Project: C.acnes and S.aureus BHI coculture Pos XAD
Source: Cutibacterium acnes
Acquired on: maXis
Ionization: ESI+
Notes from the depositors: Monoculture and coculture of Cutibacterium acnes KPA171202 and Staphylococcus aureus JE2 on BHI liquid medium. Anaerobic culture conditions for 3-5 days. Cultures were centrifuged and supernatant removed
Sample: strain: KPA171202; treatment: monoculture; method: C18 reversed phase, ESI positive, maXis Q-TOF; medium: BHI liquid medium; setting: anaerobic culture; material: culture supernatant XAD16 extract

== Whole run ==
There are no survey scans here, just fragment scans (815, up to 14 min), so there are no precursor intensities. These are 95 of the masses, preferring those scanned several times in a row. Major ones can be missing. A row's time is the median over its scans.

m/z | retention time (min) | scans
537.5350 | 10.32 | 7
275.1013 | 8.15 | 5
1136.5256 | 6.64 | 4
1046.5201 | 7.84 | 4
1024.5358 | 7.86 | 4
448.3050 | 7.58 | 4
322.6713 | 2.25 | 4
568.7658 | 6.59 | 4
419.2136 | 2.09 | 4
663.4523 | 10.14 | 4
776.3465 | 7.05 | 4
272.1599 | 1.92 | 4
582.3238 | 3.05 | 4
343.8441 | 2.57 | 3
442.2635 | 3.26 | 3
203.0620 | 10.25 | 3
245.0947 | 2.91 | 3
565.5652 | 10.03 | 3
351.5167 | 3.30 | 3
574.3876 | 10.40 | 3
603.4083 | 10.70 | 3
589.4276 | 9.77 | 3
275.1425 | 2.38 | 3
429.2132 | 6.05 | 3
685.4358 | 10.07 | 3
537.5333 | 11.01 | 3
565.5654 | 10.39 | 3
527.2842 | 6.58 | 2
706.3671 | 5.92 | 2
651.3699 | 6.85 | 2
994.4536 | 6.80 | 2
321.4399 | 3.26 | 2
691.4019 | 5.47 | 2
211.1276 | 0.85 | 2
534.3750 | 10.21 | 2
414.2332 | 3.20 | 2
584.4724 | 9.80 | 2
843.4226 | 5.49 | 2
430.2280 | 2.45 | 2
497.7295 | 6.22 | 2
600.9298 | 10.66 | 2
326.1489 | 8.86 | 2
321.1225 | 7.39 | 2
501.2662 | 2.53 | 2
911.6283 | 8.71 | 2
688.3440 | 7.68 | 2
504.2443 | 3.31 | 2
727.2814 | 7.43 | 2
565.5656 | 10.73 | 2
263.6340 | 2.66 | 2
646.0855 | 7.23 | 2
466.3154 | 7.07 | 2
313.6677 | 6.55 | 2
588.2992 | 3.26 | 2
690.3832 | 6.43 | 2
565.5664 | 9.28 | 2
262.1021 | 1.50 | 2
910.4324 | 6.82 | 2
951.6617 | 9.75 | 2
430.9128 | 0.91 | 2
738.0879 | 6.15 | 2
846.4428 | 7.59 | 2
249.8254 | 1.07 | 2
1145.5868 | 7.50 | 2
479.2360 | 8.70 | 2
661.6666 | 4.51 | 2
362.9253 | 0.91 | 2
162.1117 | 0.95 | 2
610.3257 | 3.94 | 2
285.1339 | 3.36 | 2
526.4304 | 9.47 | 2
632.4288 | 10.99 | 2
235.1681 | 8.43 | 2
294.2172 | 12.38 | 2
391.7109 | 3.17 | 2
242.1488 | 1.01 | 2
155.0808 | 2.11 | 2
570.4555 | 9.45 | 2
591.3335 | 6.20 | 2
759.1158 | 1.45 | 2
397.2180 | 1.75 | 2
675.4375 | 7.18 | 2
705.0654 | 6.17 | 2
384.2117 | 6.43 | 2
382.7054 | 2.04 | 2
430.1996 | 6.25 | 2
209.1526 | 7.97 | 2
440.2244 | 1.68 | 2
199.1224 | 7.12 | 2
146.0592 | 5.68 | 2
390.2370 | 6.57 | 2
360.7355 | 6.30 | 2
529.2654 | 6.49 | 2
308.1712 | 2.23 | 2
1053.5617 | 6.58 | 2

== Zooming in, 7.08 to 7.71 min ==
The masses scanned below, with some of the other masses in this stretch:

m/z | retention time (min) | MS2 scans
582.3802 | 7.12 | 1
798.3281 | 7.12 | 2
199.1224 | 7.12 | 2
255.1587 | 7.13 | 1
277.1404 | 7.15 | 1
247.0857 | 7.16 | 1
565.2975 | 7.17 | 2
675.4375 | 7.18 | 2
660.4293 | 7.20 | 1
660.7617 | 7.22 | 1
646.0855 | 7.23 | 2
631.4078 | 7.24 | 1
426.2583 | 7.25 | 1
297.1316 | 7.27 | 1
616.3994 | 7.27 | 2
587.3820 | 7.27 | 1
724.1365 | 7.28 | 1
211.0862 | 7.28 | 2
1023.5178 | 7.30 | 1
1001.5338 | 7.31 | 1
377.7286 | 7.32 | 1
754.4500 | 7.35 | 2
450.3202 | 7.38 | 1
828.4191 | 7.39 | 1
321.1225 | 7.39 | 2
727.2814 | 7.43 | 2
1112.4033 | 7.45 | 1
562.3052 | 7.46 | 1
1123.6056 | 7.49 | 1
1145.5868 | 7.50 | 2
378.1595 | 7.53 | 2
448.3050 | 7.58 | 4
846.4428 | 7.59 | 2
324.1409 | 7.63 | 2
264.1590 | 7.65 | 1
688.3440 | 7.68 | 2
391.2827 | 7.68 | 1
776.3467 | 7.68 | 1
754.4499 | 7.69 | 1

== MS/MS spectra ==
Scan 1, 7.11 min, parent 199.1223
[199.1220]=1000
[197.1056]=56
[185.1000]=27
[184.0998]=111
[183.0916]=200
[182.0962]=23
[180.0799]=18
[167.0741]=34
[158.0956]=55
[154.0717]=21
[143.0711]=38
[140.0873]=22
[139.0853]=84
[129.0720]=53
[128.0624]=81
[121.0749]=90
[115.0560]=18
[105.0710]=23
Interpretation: The ion is C13H15N2+. A better scan would help confirm this.

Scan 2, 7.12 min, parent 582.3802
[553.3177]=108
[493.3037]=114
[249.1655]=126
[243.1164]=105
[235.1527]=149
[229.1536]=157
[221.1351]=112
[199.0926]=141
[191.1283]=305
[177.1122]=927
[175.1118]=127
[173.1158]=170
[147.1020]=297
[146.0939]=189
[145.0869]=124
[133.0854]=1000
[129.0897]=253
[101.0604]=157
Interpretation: By mass alone: 133.0854 C6H13O3+. Formula: undetermined. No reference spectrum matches.

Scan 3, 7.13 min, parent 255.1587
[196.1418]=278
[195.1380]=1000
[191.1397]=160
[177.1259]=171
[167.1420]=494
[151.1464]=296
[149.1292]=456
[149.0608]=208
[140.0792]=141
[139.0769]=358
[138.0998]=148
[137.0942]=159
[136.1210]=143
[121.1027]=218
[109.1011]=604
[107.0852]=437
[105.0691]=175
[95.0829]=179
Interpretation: The ion is C14H23O4+. A better scan would help confirm this.

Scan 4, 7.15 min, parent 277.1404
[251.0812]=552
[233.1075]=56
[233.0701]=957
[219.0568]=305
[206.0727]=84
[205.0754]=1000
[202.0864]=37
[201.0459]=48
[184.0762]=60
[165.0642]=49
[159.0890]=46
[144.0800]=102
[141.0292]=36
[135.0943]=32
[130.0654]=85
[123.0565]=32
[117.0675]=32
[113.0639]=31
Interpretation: The ion is C14H22NaO4+. This ion alone may not settle the call. Much of the strong signal is not assigned to this ion.

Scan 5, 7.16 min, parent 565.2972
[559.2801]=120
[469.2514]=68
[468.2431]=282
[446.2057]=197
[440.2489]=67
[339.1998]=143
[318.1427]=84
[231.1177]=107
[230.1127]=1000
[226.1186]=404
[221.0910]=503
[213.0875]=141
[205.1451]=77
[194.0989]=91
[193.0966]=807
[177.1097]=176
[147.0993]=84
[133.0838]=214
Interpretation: Formula: undetermined. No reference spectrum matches.

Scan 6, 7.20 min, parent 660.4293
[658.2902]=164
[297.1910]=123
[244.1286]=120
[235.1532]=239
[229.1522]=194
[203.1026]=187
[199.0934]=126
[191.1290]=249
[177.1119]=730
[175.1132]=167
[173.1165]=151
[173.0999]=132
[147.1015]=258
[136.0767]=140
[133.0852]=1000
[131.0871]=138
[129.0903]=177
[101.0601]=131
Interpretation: Tentative composition C34H62NO11+.
Peaks:
297.1910 = C13H29O7+
235.1532 = C11H23O5+
191.1290 = C12H17NO+•
177.1119 = C8H17O4+
173.1165 = C9H17O3+
147.1015 = C7H15O3+
133.0852 = C6H13O3+
129.0903 = C7H13O2+
101.0601 = C5H9O2+

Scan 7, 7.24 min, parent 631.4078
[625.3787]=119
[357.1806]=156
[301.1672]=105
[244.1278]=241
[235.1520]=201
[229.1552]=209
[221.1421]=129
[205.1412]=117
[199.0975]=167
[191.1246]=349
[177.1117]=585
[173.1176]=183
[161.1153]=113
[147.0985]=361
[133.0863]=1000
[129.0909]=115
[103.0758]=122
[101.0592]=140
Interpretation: By mass alone: 129.0909 C7H13O2+, 101.0592 C5H9O2+. Formula: undetermined. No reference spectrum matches.

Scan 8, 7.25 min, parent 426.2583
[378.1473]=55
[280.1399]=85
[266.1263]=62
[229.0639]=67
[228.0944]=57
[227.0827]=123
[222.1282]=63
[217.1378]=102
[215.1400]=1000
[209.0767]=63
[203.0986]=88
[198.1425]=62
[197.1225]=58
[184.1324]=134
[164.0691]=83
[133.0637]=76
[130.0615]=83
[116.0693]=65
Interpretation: By mass alone: 116.0693 C5H10NO2+. Formula: undetermined. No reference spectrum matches.

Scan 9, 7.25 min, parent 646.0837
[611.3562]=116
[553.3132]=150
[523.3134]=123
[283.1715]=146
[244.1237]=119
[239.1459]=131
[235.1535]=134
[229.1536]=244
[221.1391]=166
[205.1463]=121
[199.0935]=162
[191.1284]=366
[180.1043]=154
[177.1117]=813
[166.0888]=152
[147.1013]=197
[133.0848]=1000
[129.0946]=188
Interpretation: By mass alone: 147.1013 C7H15O3+. Formula: undetermined. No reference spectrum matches.

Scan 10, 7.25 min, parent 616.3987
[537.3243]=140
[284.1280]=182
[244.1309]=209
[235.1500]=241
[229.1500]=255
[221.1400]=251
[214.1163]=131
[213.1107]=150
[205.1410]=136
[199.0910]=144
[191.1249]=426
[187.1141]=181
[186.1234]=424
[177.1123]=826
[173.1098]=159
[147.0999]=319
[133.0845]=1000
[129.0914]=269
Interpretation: Formula: undetermined. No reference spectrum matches.

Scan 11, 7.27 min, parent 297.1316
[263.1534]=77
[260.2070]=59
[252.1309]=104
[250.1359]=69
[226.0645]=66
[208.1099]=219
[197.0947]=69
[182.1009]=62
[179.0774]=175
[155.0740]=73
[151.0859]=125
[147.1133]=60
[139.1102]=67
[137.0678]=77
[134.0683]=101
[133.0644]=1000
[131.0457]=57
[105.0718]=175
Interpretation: Ion C15H21O6+, likely [M+H]+ of C15H20O6; structure open. A better scan would help confirm this.
Peaks:
197.0947 = C14H13O+
139.1102 = C9H15O+ (C6H6O5 lost)
133.0644 = C9H9O+ (C6H12O5 lost)

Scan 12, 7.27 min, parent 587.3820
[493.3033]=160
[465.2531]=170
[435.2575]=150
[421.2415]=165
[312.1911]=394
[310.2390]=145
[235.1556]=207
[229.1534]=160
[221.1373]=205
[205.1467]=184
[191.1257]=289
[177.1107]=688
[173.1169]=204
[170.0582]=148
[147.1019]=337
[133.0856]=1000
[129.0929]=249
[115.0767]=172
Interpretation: By mass alone: 173.1169 C9H17O3+, 133.0856 C6H13O3+. Formula: undetermined. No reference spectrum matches.

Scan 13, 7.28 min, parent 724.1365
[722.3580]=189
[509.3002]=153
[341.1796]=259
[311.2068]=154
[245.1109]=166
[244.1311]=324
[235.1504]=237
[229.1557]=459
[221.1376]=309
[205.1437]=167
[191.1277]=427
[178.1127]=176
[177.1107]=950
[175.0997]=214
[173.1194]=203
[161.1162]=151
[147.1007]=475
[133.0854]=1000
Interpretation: By mass alone: 133.0854 C6H13O3+. Formula: undetermined. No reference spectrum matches.

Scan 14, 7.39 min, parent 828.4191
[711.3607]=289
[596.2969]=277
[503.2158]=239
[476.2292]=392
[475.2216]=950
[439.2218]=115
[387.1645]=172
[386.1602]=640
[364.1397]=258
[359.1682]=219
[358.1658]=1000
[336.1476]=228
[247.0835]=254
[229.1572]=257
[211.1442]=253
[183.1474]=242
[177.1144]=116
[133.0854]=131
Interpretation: By mass alone: 133.0854 C6H13O3+. Formula: undetermined. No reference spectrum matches.

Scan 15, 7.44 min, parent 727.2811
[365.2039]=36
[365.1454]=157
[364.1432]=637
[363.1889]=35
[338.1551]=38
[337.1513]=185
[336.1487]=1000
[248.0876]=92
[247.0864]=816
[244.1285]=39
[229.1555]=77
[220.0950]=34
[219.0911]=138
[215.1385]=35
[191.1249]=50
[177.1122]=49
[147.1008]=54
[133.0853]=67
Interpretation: Tentative composition C48H35N6O2+. This ion alone may not settle the call.
Peaks:
364.1432 = C24H18N3O+
336.1487 = C23H18N3+
247.0864 = C16H11N2O+
219.0911 = C15H11N2+

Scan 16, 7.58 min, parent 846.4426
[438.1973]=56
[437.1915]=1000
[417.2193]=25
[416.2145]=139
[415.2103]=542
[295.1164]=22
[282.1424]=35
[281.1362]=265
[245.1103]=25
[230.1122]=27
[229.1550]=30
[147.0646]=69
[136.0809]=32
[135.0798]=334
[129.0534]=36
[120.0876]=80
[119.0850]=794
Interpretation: By mass alone: 135.0798 C9H11O+, 119.0850 C9H11+. Formula: undetermined. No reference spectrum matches.

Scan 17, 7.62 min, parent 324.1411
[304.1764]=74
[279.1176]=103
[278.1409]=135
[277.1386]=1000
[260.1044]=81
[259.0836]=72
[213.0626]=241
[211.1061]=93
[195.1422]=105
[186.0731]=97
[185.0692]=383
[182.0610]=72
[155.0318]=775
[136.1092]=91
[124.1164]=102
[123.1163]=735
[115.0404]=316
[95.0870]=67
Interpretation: The ion is C14H23NNaO6+. A better scan would help confirm this.

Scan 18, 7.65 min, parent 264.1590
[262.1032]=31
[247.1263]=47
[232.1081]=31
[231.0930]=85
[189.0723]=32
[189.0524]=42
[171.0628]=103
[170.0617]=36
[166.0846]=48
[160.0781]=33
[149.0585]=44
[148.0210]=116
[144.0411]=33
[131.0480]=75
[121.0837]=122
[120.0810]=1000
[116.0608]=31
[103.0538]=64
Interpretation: Tentative composition C15H22NO3+. This spectrum alone may not be enough to confirm it.
Structure candidates for C15H21NO3 [M+H]+, most likely first:
Phe-C6:0, CCCCCC(=O)NC(Cc1ccccc1)C(=O)O (0.15)
2-(4-methylpentanoylamino)-3-phenylpropanoic acid, CC(C)CCC(=O)NC(Cc1ccccc1)C(=O)O (0.04)
not listed (0.81)
Peaks:
166.0846 = C9H12NO2+ (C6H10O lost)
149.0585 = C9H9O2+ (C6H13NO lost)
131.0480 = C9H7O+ (C6H15NO2 lost)
120.0810 = C8H10N+ (C7H12O3 lost)
103.0538 = C8H7+ (C7H15NO3 lost)

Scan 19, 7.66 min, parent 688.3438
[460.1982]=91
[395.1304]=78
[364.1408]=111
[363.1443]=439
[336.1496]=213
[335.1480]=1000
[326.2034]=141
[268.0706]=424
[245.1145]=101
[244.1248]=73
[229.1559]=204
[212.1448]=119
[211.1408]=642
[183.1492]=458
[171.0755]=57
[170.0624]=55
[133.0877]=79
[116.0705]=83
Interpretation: By mass alone: 171.0755 C7H11N2O3+, 116.0705 C5H10NO2+. Formula: undetermined. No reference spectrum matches.

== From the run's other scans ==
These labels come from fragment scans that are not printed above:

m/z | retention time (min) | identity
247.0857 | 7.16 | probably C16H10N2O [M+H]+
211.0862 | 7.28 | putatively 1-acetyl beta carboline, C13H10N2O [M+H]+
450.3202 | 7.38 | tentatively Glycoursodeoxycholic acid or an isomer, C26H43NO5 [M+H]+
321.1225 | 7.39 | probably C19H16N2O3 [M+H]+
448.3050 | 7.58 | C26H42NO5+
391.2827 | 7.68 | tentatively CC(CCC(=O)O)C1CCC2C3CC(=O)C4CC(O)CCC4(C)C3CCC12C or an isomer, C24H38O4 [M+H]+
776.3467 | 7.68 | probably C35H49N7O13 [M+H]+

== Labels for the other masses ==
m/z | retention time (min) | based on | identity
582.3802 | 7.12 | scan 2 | not assigned
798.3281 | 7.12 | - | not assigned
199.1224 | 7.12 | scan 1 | probably C13H15N2+
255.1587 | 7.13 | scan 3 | probably C14H23O4+
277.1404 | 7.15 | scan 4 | probably C14H22NaO4+ (the spectrum may be mixed)
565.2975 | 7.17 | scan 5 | not assigned
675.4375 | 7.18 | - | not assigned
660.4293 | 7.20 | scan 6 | tentatively C34H62NO11+
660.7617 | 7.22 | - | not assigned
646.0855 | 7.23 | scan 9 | not assigned
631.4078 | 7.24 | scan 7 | not assigned
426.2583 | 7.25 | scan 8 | not assigned
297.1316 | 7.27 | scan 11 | probably C15H20O6 [M+H]+
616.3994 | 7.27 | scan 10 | not assigned
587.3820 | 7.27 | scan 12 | not assigned
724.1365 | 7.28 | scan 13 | not assigned
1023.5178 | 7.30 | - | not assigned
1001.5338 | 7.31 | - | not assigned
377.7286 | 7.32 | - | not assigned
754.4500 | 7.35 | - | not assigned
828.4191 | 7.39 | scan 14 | not assigned
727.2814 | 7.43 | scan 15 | tentatively C48H35N6O2+
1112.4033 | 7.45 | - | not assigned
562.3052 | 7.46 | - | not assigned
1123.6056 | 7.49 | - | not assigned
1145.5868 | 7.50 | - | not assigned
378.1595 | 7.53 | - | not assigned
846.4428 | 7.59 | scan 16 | not assigned
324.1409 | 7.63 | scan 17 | probably C14H23NNaO6+
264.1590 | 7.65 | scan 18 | tentatively C15H22NO3+
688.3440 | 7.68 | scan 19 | not assigned
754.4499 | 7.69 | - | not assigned